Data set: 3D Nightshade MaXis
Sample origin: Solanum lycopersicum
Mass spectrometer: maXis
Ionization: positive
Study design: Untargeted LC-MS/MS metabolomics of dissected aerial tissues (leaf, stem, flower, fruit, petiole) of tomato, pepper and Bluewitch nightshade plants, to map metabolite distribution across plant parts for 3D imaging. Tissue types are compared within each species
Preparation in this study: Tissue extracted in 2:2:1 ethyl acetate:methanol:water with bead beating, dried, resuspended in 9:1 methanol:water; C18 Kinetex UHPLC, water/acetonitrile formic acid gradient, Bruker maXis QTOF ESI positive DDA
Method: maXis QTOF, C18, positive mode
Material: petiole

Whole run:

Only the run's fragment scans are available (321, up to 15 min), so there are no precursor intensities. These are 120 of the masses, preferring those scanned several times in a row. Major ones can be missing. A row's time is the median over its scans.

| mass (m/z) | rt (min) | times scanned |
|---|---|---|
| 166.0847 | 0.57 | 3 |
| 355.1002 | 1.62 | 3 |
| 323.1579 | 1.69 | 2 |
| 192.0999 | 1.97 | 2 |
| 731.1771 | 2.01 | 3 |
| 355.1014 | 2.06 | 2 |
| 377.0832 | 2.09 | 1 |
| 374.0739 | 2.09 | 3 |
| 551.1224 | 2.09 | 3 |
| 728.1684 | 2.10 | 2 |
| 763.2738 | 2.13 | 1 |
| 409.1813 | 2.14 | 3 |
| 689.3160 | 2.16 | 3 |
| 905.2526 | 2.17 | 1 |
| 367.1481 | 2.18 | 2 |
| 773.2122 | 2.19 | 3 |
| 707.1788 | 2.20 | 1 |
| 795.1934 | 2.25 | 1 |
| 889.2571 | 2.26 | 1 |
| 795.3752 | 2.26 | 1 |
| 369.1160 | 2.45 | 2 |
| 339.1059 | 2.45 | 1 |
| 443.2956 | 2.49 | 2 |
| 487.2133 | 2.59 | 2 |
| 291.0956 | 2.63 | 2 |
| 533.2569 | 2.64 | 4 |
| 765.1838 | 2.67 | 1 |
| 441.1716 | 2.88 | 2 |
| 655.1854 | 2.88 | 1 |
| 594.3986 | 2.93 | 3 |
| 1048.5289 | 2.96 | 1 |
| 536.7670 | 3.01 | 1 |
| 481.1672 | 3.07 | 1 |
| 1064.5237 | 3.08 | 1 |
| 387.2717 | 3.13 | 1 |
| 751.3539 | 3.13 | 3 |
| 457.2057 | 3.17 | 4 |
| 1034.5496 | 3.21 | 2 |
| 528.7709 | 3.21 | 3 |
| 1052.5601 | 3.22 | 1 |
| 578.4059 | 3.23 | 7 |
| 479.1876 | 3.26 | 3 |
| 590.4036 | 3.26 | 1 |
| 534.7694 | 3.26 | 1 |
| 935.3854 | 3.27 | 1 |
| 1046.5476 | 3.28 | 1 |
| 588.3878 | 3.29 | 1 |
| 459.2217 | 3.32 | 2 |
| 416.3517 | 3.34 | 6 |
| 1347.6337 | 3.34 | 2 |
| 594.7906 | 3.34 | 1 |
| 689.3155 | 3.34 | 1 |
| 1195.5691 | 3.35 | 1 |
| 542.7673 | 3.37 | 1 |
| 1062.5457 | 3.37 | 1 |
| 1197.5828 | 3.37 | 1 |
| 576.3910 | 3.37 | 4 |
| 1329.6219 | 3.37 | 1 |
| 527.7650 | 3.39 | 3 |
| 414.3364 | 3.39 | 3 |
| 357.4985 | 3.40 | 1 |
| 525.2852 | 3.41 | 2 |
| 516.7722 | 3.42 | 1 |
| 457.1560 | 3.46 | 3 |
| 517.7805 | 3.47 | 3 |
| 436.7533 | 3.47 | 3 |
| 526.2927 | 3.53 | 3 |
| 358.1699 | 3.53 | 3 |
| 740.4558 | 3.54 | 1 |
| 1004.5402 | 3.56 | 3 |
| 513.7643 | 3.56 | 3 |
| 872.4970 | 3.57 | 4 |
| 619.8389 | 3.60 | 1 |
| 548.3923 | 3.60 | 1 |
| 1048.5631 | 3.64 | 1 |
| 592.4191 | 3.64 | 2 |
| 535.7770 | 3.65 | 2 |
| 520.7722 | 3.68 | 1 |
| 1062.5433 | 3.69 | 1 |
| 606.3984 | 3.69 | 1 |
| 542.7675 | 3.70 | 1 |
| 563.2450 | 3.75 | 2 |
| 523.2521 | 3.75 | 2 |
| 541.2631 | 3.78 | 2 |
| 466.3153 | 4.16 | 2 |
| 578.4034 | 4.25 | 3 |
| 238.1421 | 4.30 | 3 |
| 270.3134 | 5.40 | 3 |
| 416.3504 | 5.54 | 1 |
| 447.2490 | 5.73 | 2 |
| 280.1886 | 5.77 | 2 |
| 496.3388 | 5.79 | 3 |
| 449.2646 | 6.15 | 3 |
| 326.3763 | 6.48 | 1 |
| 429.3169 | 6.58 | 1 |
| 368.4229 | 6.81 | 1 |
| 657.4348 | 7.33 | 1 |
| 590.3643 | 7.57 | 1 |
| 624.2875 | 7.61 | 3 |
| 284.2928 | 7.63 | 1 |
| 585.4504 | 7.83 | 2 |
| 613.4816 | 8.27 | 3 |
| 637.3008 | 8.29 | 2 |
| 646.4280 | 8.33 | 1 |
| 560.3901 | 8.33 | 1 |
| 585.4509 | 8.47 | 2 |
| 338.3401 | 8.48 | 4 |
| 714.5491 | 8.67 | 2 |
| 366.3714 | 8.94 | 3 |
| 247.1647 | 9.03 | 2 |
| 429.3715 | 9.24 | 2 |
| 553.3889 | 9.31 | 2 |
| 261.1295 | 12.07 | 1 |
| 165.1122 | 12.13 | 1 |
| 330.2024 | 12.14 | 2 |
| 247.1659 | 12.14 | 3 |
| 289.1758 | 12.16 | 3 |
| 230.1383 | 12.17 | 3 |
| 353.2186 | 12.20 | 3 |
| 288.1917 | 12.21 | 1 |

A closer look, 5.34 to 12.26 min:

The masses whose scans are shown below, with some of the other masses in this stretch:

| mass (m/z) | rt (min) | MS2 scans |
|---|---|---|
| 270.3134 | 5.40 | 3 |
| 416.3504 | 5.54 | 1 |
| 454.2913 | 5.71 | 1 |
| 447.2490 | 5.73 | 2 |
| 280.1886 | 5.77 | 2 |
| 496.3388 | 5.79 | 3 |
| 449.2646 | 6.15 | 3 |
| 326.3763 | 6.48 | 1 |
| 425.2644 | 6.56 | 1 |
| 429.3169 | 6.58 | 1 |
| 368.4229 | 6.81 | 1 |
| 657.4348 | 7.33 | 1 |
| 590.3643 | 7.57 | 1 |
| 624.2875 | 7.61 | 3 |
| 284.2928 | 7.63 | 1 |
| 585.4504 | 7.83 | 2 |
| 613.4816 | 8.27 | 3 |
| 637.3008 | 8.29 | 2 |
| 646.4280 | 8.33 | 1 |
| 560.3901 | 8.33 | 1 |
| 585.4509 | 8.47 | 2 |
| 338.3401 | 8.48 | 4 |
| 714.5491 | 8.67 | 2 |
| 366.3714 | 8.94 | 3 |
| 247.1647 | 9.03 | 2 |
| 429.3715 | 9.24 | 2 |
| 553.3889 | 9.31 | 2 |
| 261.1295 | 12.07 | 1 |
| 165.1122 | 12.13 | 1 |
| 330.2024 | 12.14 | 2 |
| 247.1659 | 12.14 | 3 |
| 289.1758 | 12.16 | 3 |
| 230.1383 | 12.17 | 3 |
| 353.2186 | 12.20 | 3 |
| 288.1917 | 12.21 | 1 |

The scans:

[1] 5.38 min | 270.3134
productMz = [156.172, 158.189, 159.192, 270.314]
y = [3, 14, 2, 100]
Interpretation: [M]+ of C18H40N, probably Dimethyldioctylammonium, CCCCCCCC[N+](C)(C)CCCCCCCC. Estimated probability 0.83.
Structure candidates for C18H40N [M]+, most likely first: Dimethyldioctylammonium, CCCCCCCC[N+](C)(C)CCCCCCCC: 0.83 | something else: 0.17
Peak assignments: 158.189 C10H24N+ | 270.314 C18H40N+ precursor

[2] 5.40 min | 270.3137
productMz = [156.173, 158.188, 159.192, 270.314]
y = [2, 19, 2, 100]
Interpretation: Ion formula C18H40N+; adduct and structure open. This scan alone may not settle the call.

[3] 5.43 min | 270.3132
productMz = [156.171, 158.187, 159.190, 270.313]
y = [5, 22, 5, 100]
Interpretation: Ion formula C18H40N+; adduct and structure open. This scan alone may not settle the call.

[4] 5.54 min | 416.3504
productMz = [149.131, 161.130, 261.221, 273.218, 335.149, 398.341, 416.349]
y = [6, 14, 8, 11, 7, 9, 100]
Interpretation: Ion formula C27H46NO2+; adduct and structure open. Estimated probability 1.00.
Peak assignments: 149.131 C11H17+ | 161.130 C12H17+ | 261.221 C18H29O+ | 273.218 C19H29O+ | 416.349 C27H46NO2+ precursor

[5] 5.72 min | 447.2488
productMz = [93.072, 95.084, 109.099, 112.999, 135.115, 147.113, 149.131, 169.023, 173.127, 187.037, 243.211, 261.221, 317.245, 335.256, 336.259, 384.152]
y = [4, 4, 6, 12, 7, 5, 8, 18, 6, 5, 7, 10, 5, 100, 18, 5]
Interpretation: Likely formula C22H39O7P ([M+H]+, ion C22H40O7P+). Estimated probability 0.96. Likely class: Glycerophospholipids.
Structure candidates for C22H39O7P [M+H]+, most likely first: CCC=CCC=CCC=CCCCCCCCC(=O)OCC(O)COP(=O)(O)OC (in silico): 0.20 | CCC=CCC=CCC=CCCCCCCCC(=O)OC(CO)COP(=O)(O)OC (in silico): 0.03 | something else: 0.77
Peak assignments: 95.084 C7H11+ | 109.099 C8H13+ | 112.999 CH6O4P+ | 135.115 C10H15+ | 149.131 C11H17+ | 187.037 C11H7O3+ | 261.221 C18H29O+ | 317.245 C21H33O2+ | 335.256 C21H35O3+

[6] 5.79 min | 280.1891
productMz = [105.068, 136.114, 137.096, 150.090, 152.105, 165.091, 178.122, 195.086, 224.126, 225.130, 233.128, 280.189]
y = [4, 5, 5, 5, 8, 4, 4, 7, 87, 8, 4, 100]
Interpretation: Likely formula C16H25NO3 ([M+H]+, ion C16H26NO3+). Estimated probability 0.96.
Peak assignments: 105.068 C8H9+ | 150.090 C9H12NO+ | 152.105 C9H14NO+ | 178.122 C11H16NO+ | 224.126 C12H18NO3+ (C4H8 lost) | 280.189 C16H26NO3+ precursor

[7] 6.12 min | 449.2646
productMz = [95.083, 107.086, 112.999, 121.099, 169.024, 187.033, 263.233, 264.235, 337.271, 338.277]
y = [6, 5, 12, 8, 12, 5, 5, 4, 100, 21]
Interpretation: [M+H]+ of C22H41O7P; a weak lead is CCCCCC=CCC=CCCCCCCCC(=O)OCC(O)COP(=O)(O)OC or something close to it. Estimated probability 0.59. Likely class: Glycerophospholipids.
Peak assignments: 112.999 CH6O4P+ | 121.099 C9H13+ | 169.024 C4H10O5P+ | 263.233 C18H31O+ | 337.271 C21H37O3+

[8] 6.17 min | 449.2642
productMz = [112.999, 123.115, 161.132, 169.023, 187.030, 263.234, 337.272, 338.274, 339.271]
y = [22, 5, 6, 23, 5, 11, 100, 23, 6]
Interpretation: [M+H]+ of C22H41O7P; a weak lead is CCCCCC=CCC=CCCCCCCCC(=O)OCC(O)COP(=O)(O)OC or something close to it. Estimated probability 0.60.
Peak assignments: 112.999 CH6O4P+ | 123.115 C9H15+ | 263.234 C18H31O+ | 337.272 C21H37O3+

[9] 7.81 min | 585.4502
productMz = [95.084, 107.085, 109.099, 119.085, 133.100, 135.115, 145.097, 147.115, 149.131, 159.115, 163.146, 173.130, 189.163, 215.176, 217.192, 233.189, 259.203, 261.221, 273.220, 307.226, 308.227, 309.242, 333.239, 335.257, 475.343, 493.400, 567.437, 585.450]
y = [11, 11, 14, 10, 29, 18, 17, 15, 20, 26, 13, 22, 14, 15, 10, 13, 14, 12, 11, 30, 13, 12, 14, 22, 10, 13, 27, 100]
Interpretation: Ion formula C37H61O5+; adduct and structure open. Estimated probability 1.00.
Peak assignments: 95.084 C7H11+ | 107.085 C8H11+ | 109.099 C8H13+ | 119.085 C9H11+ | 133.100 C10H13+ | 147.115 C11H15+ | 149.131 C11H17+ | 159.115 C12H15+ | 163.146 C12H19+ | 173.130 C13H17+ | 189.163 C14H21+ | 215.176 C16H23+ | 217.192 C16H25+ | 233.189 C16H25O+ | 259.203 C18H27O+ | 261.221 C18H29O+ | 273.220 C19H29O+ | 307.226 C19H31O3+ | 333.239 C21H33O3+ | 335.257 C21H35O3+ | 493.400 C34H53O2+ (C3H8O3 lost) | 567.437 C37H59O4+ (H2O lost) | 585.450 C37H61O5+ precursor

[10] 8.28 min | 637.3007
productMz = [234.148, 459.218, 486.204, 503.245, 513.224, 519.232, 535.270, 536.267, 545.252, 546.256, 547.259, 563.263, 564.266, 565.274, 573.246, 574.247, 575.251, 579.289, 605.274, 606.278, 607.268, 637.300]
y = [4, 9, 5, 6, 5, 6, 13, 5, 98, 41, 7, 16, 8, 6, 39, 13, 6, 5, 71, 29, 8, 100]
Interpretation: Likely formula C37H40N4O6 ([M+H]+, ion C37H41N4O6+). Estimated probability 0.98. Likely class: Tetrapyrroles and derivatives.
Structure candidates for C37H40N4O6 [M+H]+, most likely first: C=Cc1c(C)c2cc3[nH]c(cc4nc(c(CC(=O)OC)c5nc(cc1[nH]2)C(C)=C5C(=O)OC)C(CCC(=O)OC)C4C)c(C)c3C=C: 0.33 | C=Cc1cc2cc3[nH]c(cc4nc(cc5nc(cc1[nH]2)C(C)=C5CCC(=O)OC)C(CCC(=O)OC)=C4C)c(C)c3CCC(=O)OC: 0.03 | something else: 0.64
Peak assignments: 234.148 C14H20NO2+ | 459.218 C23H31N4O6+ | 486.204 C33H28NO3+ | 513.224 C32H33O6+ | 535.270 C35H37NO4+• | 545.252 C34H33N4O3+ (C3H8O3 lost) | 563.263 C34H35N4O4+ (C3H6O2 lost) | 564.266 C36H38NO5+ (CH3N3O lost) | 565.274 C34H37N4O4+ (C3H4O2 lost) | 573.246 C35H33N4O4+ | 579.289 C35H39N4O4+ (C2H2O2 lost) | 605.274 C36H37N4O5+ (CH4O lost) | 637.300 C37H41N4O6+ precursor

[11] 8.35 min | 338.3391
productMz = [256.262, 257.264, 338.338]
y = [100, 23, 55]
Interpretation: Ion formula probably C22H44NO+. Estimated probability 0.84.
Structure candidates for C22H43NO [M+H]+, most likely first: N-cyclohexylhexadecanamide, CCCCCCCCCCCCCCCC(=O)NC1CCCCC1: 0.33 | something else: 0.67
Peak assignments: 256.262 C16H34NO+ (C6H10 lost) | 338.338 C22H44NO+ precursor

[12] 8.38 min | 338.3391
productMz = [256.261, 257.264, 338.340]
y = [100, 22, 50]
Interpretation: [M+H]+ of C22H43NO; probably N-cyclohexylhexadecanamide, CCCCCCCCCCCCCCCC(=O)NC1CCCCC1 or a near isomer. Estimated probability 0.74.
Peak assignments: 256.261 C16H34NO+ (C6H10 lost) | 338.340 C22H44NO+ precursor

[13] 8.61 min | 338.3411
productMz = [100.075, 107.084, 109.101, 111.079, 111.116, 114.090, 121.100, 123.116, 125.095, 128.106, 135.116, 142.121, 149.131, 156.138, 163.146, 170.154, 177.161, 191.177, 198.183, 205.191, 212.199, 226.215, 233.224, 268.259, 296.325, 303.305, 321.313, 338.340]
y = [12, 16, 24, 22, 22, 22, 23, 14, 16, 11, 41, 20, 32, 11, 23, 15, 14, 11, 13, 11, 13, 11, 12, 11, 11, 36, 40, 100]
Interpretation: [M+H]+ of FA 22:1 amide, C22H43NO; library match, given at the level the spectrum supports. The chain is known only by its carbons and double bonds.
Peak assignments: 109.101 C8H13+ | 111.116 C8H15+ | 114.090 C6H12NO+ | 121.100 C9H13+ | 123.116 C9H15+ | 128.106 C7H14NO+ | 135.116 C10H15+ | 142.121 C8H16NO+ | 149.131 C11H17+ | 156.138 C9H18NO+ | 163.146 C12H19+ | 198.183 C12H24NO+ | 212.199 C13H26NO+ | 226.215 C14H28NO+ | 268.259 C17H34NO+ (C5H10 lost) | 321.313 C22H41O+ (NH3 lost) | 338.340 C22H44NO+ precursor

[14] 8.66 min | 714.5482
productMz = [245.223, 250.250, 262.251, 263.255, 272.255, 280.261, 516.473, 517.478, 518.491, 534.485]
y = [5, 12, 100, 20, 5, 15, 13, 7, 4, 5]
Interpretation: A weak lead: HexCer 34:2;O3, C40H75NO9, [M+H]+. Estimated probability 0.52.
Peak assignments: 245.223 C18H29+ | 250.250 C17H32N+ | 262.251 C18H32N+ | 272.255 C16H34NO2+ | 280.261 C18H34NO+ | 516.473 C34H62NO2+ | 517.478 C31H65O5+ | 518.491 C34H64NO2+ | 534.485 C34H64NO3+

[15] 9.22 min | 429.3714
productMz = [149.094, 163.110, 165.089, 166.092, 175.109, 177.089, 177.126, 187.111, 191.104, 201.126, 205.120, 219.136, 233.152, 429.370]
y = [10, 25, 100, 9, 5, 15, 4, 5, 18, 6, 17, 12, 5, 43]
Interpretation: Ion formula C29H49O2+; adduct and structure open. Estimated probability 0.99. Likely class: Prenol lipids.
Peak assignments: 149.094 C10H13O+ | 163.110 C11H15O+ | 165.089 C10H13O2+ | 175.109 C12H15O+ | 177.089 C11H13O2+ | 177.126 C12H17O+ | 187.111 C13H15O+ | 191.104 C12H15O2+ | 201.126 C14H17O+ | 205.120 C13H17O2+ | 219.136 C14H19O2+ | 233.152 C15H21O2+ | 429.370 C29H49O2+ precursor

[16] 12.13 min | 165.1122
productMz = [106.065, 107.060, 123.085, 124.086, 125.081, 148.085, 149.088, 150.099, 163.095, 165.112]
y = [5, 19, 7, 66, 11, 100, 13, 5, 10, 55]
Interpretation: Ion formula probably C8H13N4+. This scan alone may not settle the call. Estimated probability 0.82.
Peak assignments: 106.065 C7H8N+ (CH5N3 lost) | 107.060 C6H7N2+ (C2H6N2 lost) | 124.086 C6H10N3+ (C2H3N lost) | 125.081 C5H9N4+ (C3H4 lost) | 148.085 C8H10N3+ (NH3 lost) | 165.112 C8H13N4+ precursor

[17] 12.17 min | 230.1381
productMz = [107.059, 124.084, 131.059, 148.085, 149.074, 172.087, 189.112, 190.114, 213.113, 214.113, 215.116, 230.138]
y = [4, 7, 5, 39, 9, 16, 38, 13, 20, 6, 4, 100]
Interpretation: Ion formula C12H16N5+; adduct and structure open. Estimated probability 1.00.
Peak assignments: 107.059 C6H7N2+ | 131.059 C8H7N2+ (C4H9N3 lost) | 148.085 C8H10N3+ (C4H6N2 lost) | 189.112 C10H13N4+ (C2H3N lost) | 213.113 C12H13N4+ (NH3 lost) | 230.138 C12H16N5+ precursor

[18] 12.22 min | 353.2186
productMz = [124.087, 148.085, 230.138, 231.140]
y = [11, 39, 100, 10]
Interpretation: Likely magnesium adduct ion: MgC13H35N3O4S+. This scan alone may not settle the call. Estimated probability 0.66.

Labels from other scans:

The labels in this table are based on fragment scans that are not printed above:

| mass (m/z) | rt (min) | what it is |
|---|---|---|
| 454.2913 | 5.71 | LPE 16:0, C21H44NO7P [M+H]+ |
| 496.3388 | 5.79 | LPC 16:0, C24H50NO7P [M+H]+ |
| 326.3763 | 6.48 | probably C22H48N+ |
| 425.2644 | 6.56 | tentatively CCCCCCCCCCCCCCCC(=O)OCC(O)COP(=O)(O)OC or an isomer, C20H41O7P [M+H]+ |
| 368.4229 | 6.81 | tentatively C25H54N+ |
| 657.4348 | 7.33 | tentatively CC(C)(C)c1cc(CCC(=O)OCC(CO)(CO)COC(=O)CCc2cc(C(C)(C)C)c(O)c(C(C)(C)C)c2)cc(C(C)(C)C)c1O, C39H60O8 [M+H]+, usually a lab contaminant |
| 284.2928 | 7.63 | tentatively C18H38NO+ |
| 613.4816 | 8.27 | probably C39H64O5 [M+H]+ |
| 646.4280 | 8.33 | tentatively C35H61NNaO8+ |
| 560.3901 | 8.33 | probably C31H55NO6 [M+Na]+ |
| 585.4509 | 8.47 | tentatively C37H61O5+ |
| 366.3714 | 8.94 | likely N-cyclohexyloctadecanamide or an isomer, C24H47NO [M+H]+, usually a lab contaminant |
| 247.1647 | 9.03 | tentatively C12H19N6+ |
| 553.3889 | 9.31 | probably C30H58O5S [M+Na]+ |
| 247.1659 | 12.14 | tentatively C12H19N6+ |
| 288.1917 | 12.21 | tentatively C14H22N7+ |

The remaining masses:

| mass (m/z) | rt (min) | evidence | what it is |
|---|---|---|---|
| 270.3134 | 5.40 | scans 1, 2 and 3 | likely Dimethyldioctylammonium, C18H40N [M]+, usually a lab contaminant |
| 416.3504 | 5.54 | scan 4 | C27H46NO2+ |
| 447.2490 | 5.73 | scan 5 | probably C22H39O7P [M+H]+ |
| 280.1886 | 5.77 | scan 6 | probably C16H25NO3 [M+H]+ |
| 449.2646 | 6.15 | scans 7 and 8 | tentatively CCCCCC=CCC=CCCCCCCCC(=O)OCC(O)COP(=O)(O)OC or an isomer, C22H41O7P [M+H]+ |
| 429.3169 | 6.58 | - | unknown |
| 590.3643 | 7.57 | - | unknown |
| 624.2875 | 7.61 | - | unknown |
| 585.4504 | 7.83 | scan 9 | C37H61O5+ |
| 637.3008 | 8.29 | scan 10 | probably C37H40N4O6 [M+H]+ |
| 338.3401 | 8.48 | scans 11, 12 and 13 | likely N-cyclohexylhexadecanamide or an isomer, C22H43NO [M+H]+, usually a lab contaminant |
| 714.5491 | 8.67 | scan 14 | tentatively HexCer 34:2;O3, C40H75NO9 [M+H]+ |
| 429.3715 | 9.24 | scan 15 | C29H49O2+ |
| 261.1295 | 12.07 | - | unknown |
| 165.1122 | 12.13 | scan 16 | tentatively C8H13N4+ |
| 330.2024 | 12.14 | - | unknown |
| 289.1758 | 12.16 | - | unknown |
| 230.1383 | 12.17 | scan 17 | C12H16N5+ |
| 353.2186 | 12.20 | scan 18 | probably a magnesium adduct ion |